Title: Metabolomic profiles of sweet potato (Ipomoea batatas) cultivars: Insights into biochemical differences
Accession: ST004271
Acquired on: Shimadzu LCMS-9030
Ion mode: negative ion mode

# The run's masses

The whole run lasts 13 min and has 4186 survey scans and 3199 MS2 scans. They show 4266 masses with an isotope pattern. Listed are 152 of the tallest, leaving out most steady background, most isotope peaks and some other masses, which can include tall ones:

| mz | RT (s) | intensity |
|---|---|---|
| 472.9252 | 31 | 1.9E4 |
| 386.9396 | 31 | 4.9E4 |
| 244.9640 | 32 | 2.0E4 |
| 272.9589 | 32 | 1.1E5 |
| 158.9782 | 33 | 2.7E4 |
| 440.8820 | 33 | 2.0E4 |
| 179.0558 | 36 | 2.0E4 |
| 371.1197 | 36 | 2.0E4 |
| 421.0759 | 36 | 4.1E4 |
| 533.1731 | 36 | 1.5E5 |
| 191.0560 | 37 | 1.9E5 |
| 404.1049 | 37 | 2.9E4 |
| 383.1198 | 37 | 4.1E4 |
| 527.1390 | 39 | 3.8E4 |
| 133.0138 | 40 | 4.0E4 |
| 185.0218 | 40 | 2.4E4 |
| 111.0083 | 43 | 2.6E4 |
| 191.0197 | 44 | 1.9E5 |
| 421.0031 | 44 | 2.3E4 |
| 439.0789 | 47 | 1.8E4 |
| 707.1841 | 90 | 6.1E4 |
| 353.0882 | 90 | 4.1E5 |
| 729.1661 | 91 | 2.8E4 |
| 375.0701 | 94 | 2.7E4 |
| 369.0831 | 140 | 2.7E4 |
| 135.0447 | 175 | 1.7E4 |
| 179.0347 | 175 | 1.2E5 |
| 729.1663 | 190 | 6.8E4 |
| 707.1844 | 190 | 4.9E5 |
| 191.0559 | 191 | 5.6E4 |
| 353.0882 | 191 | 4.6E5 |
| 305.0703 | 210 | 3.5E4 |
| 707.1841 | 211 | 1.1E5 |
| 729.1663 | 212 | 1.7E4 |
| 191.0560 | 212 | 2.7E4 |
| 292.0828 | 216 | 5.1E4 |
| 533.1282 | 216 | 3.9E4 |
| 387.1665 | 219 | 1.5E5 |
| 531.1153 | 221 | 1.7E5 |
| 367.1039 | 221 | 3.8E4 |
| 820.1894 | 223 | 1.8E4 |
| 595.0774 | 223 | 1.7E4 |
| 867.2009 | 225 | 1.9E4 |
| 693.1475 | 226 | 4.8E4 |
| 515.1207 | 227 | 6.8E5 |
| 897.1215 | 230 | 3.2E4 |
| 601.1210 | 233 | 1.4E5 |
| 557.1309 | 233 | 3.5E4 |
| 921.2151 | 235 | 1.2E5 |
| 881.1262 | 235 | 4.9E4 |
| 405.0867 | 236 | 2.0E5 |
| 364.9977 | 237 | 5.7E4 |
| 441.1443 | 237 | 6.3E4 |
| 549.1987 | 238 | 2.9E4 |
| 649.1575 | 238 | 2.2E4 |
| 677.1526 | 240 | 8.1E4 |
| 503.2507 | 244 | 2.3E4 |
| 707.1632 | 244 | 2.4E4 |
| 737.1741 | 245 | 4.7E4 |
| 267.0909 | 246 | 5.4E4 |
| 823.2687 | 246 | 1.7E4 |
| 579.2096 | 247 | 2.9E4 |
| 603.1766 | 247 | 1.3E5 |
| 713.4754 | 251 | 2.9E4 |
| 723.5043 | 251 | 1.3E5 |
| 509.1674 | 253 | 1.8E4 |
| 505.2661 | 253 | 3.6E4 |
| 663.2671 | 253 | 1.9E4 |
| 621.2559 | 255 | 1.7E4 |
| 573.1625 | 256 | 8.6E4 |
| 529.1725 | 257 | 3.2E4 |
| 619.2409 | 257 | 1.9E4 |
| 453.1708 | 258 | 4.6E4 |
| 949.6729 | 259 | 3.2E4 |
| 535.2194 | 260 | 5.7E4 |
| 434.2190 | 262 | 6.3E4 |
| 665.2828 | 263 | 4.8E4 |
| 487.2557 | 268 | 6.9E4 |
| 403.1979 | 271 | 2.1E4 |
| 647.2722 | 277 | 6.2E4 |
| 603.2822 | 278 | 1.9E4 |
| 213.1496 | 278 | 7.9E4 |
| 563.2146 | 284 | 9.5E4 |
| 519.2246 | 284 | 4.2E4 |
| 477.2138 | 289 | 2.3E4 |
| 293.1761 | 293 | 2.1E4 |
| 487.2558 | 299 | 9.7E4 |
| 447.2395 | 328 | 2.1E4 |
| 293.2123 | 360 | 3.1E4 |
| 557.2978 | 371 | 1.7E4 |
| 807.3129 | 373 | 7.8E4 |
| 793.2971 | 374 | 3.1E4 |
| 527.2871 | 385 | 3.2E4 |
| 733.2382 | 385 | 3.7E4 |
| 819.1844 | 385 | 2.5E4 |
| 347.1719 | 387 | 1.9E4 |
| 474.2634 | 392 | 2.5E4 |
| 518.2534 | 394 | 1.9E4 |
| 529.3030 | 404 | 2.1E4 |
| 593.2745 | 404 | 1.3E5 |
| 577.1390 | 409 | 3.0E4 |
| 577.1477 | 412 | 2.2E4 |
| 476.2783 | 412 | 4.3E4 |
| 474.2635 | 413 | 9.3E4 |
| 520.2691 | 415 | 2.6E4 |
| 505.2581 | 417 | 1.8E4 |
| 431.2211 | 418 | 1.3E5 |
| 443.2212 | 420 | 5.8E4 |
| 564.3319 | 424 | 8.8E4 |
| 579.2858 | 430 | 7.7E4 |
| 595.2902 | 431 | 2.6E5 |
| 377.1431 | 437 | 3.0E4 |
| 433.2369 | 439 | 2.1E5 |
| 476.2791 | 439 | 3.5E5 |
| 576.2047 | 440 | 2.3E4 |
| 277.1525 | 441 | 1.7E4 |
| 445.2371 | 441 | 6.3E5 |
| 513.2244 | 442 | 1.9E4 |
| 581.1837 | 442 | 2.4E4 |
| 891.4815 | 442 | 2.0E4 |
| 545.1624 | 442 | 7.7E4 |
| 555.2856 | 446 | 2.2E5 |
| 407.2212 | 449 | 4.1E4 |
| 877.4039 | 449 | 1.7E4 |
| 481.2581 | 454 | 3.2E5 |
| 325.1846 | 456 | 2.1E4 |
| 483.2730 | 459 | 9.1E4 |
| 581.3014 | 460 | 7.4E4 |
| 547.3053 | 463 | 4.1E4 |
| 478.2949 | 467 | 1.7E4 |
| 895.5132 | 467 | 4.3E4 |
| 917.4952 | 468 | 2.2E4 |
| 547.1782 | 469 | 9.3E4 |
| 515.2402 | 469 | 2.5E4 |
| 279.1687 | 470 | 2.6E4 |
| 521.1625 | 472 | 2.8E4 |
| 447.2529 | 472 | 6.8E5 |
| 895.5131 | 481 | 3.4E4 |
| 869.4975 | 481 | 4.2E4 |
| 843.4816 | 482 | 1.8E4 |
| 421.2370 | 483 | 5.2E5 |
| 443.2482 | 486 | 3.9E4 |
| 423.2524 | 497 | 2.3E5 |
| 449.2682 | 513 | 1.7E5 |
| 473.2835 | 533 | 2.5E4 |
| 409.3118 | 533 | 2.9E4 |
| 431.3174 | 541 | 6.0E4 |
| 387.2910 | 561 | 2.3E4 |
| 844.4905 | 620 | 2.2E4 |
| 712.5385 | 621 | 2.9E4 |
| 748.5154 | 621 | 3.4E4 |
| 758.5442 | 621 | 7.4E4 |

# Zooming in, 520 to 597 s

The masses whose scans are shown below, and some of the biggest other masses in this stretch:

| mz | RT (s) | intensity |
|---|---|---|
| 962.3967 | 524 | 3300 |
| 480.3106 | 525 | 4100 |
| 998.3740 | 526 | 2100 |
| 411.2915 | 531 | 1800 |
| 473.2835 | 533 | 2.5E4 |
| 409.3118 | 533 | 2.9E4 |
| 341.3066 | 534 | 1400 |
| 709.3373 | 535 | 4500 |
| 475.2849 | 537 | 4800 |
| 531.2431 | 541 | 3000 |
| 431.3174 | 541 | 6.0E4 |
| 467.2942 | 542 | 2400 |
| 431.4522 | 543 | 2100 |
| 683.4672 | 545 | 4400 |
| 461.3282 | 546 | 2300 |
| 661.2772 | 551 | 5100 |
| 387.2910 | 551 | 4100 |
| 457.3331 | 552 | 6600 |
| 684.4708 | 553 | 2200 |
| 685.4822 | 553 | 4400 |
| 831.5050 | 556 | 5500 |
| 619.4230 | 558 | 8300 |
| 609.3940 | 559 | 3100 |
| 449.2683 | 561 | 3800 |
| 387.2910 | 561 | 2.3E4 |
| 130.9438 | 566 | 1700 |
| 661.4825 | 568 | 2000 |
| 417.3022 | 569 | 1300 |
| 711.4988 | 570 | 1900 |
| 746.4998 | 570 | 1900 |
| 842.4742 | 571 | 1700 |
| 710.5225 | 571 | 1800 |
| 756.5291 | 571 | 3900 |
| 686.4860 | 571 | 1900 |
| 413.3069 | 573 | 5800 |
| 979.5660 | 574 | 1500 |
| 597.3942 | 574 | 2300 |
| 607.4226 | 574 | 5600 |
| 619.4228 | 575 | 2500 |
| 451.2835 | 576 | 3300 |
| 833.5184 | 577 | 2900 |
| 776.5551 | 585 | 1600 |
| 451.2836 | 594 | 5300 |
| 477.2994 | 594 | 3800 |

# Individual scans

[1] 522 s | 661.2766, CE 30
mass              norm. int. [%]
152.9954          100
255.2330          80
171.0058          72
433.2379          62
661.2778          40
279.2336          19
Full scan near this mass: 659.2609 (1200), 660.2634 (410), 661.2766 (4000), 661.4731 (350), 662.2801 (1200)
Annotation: Candidate ion formulas, none certain: C34H46O11P- 0.45. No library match.

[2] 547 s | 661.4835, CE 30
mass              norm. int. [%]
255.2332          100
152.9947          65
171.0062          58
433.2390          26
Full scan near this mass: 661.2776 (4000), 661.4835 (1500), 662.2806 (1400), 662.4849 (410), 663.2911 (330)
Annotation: Ion C36H70O8P-, likely [M-H]- of C36H71O8P; structure open. Class: Glycerophospholipids. The spectrum may be mixed.
Annotated peaks:
255.2332 = C16H31O2-
171.0062 = C3H8O6P-
152.9947 = C3H6O5P-

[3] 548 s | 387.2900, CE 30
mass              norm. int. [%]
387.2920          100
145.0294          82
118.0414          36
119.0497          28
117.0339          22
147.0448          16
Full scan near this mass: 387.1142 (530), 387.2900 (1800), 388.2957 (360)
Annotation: [M-H]- of C25H40O3; probably Hexadecyl 3-(4-hydroxyphenyl)prop-2-enoate, CCCCCCCCCCCCCCCCOC(=O)C=Cc1ccc(O)cc1 or a near isomer. Class: Cinnamic acids and derivatives.
Annotated peaks:
387.2920 = precursor
147.0448 = C9H7O2-
145.0294 = C9H5O2-
119.0497 = C8H7O-
118.0414 = C8H6O-•
117.0339 = C8H5O-

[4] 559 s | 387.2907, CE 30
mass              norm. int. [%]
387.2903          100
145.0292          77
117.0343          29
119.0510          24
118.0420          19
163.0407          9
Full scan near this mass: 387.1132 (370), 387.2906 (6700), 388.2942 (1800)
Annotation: [M-H]- of C25H40O3; probably Hexadecyl 3-(4-hydroxyphenyl)prop-2-enoate, CCCCCCCCCCCCCCCCOC(=O)C=Cc1ccc(O)cc1 or a near isomer. Class: Cinnamic acids and derivatives.
Annotated peaks:
387.2903 = precursor
163.0407 = C9H7O3-
145.0292 = C9H5O2-
118.0420 = C8H6O-•
117.0343 = C8H5O-

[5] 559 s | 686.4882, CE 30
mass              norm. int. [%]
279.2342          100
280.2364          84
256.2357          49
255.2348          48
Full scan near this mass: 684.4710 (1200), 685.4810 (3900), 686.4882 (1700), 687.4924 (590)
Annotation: Composition C38H70O8P-; not identified further. What was isolated is the M+1 isotope of that ion.

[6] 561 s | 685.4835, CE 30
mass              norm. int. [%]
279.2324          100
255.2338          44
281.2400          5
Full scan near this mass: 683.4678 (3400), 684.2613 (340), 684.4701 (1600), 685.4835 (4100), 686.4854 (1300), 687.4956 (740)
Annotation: [M-H]- of C38H71O8P; probably CCCCCC=CCC=CCCCCCCCC(=O)OC(COC(=O)CCCCCCCCCCCCCCC)COP(=O)(O)OC or a near isomer. Class: Glycerophospholipids.
Ranked candidates for C38H71O8P [M-H]-:
CCCCCC=CCC=CCCCCCCCC(=O)OC(COC(=O)CCCCCCCCCCCCCCC)COP(=O)(O)OC 40%
other 60%
Annotated peaks:
279.2324 = C18H31O2-
255.2338 = C16H31O2-

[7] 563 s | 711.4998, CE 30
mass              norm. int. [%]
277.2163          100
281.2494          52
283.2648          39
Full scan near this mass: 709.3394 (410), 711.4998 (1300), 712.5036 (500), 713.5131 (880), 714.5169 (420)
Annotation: Tentatively CCC=CCC=CCC=CCCCCCCCC(=O)OC(COC(=O)CCCCCCCCCCCCCCCCC)COP(=O)(O)OC or a related isomer (C40H73O8P, [M-H]-). Class: Glycerophospholipids.
Annotated peaks:
283.2648 = C18H35O2-
281.2494 = C18H33O2-
277.2163 = C18H29O2-

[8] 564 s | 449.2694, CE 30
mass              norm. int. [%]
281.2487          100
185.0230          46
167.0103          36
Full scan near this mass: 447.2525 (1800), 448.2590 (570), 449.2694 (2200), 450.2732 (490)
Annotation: Composition C22H42O7P-; not identified further.
Annotated peaks:
281.2487 = C18H33O2-
167.0103 = C4H8O5P-

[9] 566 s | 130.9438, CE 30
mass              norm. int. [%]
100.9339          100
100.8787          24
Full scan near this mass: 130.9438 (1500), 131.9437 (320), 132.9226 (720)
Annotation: Reads as inorganic or metal-containing ion. This scan alone may not settle the call.

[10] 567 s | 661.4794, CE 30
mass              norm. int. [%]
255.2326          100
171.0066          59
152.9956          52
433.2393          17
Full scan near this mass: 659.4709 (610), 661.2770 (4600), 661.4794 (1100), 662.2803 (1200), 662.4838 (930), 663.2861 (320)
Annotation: Ion C36H70O8P-, likely [M-H]- of C36H71O8P; structure open. Class: Glycerophospholipids. The spectrum may be mixed.
Annotated peaks:
255.2326 = C16H31O2-
171.0066 = C3H8O6P-
152.9956 = C3H6O5P-

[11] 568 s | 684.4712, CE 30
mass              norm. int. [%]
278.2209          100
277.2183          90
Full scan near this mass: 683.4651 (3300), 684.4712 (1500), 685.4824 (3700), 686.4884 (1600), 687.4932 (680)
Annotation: Composition C38H68O8P-; not identified further. What was isolated is the M+1 isotope of that ion.

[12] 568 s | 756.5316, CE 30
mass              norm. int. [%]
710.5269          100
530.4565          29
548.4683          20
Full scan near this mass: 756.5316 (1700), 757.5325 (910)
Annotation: Ion formula probably C41H74NO11-. This scan alone may not settle the call.

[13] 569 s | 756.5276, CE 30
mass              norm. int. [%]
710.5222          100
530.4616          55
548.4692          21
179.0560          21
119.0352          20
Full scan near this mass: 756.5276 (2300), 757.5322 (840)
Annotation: Ion formula probably C41H74NO11-.
Annotated peaks:
710.5222 = C40H72NO9- (loss of CH2O2)
548.4692 = C34H62NO4-
179.0560 = C6H11O6-
119.0352 = C4H7O4-

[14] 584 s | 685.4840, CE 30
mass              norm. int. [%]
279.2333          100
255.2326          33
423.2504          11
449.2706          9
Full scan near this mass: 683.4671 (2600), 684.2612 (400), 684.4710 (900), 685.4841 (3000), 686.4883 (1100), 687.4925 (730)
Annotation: [M-H]- of C38H71O8P: CCCCCC=CCC=CCCCCCCCC(=O)OC(COC(=O)CCCCCCCCCCCCCCC)COP(=O)(O)OC, or an isomer much like it. Class: Glycerophospholipids.
Ranked candidates for C38H71O8P [M-H]-:
CCCCCC=CCC=CCCCCCCCC(=O)OC(COC(=O)CCCCCCCCCCCCCCC)COP(=O)(O)OC 16%
CCCCCCCC=CCCCCCCCC(=O)OCC(COP(=O)(O)OC)OC(=O)CCCCCCCC=CCCCCCCC 5%
CCCCCCC=CCC=CCCCCCCCC(=O)OC(COC(=O)CCCCCCCCCCCCCC)COP(=O)(O)OC 4%
CCCCCC=CCC=CCCCCCCCC(=O)OCC(COP(=O)(O)OC)OC(=O)CCCCCCCCCCCCCCC (in silico) 3%
other 72%
Annotated peaks:
423.2504 = C20H40O7P-
279.2333 = C18H31O2-
255.2326 = C16H31O2-

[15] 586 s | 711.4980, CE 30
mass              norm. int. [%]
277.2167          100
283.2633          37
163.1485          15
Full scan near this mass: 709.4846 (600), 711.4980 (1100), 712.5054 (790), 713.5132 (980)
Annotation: Ion C40H72O8P-, likely [M-H]- of C40H73O8P; structure open. Class: Glycerophospholipids. This scan alone may not settle the call.
Annotated peaks:
283.2633 = C18H35O2-
277.2167 = C18H29O2-
163.1485 = C12H19-

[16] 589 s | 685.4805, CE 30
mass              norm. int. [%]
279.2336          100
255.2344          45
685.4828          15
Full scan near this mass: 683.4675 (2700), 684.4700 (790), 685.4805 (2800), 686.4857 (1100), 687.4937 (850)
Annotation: Ion C38H70O8P-, likely [M-H]- of C38H71O8P; structure open. Class: Glycerophospholipids.
Annotated peaks:
685.4828 = precursor
279.2336 = C18H31O2-

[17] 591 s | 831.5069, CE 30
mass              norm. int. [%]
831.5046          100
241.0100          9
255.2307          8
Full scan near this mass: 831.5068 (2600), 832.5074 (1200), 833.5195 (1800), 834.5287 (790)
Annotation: Composition C43H76O13P-; not identified further. This scan alone may not settle the call.

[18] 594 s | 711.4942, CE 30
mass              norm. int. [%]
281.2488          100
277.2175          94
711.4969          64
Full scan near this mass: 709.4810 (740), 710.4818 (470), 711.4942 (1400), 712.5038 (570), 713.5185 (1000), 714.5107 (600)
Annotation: Ion C40H72O8P-, likely [M-H]- of C40H73O8P; structure open. Class: Glycerophospholipids. This scan alone may not settle the call.
Annotated peaks:
711.4969 = precursor
281.2488 = C18H33O2-
277.2175 = C18H29O2-

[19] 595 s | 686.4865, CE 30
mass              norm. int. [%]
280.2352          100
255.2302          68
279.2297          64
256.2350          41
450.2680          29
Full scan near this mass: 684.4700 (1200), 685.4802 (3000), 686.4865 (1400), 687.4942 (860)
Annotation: Composition C38H70O8P-; not identified further. What was isolated is the M+1 isotope of that ion.

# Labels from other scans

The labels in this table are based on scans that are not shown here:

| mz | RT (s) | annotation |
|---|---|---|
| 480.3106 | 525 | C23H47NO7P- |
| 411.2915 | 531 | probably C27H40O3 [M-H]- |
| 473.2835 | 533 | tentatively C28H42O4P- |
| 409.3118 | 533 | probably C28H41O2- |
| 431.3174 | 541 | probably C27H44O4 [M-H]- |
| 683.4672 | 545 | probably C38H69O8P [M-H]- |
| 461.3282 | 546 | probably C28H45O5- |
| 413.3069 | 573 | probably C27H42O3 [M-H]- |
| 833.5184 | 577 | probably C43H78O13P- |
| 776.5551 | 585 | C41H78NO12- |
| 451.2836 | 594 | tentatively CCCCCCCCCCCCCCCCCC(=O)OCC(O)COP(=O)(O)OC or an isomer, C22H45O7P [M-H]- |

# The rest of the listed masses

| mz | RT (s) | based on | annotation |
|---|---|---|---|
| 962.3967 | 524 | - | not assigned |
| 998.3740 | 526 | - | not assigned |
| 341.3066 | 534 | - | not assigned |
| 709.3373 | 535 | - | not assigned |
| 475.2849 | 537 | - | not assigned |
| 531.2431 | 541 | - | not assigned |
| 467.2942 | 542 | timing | probably [M+Cl]- of the molecule that gives 431.3174 (C27H44O4) |
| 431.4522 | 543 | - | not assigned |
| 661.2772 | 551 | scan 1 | not assigned |
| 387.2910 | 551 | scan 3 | likely Hexadecyl 3-(4-hydroxyphenyl)prop-2-enoate or an isomer, C25H40O3 [M-H]- |
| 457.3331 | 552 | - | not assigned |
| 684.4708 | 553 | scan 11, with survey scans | probably an isotope peak of 683.4672 |
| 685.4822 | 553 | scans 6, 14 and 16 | likely CCCCCC=CCC=CCCCCCCCC(=O)OC(COC(=O)CCCCCCCCCCCCCCC)COP(=O)(O)OC or an isomer, C38H71O8P [M-H]- |
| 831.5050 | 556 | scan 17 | probably C43H76O13P- |
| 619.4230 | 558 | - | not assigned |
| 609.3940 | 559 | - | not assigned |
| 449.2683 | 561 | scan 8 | C22H42O7P- |
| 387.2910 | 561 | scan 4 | likely Hexadecyl 3-(4-hydroxyphenyl)prop-2-enoate or an isomer, C25H40O3 [M-H]- |
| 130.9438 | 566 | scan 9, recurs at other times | probably an inorganic or metal-containing ion (perhaps background, or a peak's tail) |
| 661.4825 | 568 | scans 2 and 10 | probably C36H71O8P [M-H]- (the spectrum may be mixed) |
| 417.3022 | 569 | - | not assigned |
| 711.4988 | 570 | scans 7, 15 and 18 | tentatively CCC=CCC=CCC=CCCCCCCCC(=O)OC(COC(=O)CCCCCCCCCCCCCCCCC)COP(=O)(O)OC or an isomer, C40H73O8P [M-H]- |
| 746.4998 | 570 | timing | probably [M+Cl]- of the molecule that gives 756.5291 (tentatively C40H73NO9) |
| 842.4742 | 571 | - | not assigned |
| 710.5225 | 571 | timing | probably [M-H]- of the molecule that gives 756.5291 (tentatively C40H73NO9) |
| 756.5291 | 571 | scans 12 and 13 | tentatively C41H74NO11-, which with 710.5225 and 746.4998 fits [M+HCOO]- of C40H73NO9 |
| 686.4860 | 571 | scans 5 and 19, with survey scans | probably an isotope peak of 685.4822 |
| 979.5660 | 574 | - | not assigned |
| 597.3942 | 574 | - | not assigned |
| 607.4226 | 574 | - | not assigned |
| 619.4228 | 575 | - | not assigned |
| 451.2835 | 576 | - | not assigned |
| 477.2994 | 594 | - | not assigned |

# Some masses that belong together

- At 541 s, 2 masses probably come from one molecule, C27H44O4: 431.3174 [M-H]- and 467.2942 [M+Cl]-.
- At 571 s, 3 masses probably come from one molecule, C40H73NO9: 756.5291 [M+HCOO]-, 710.5225 [M-H]- and 746.4998 [M+Cl]-.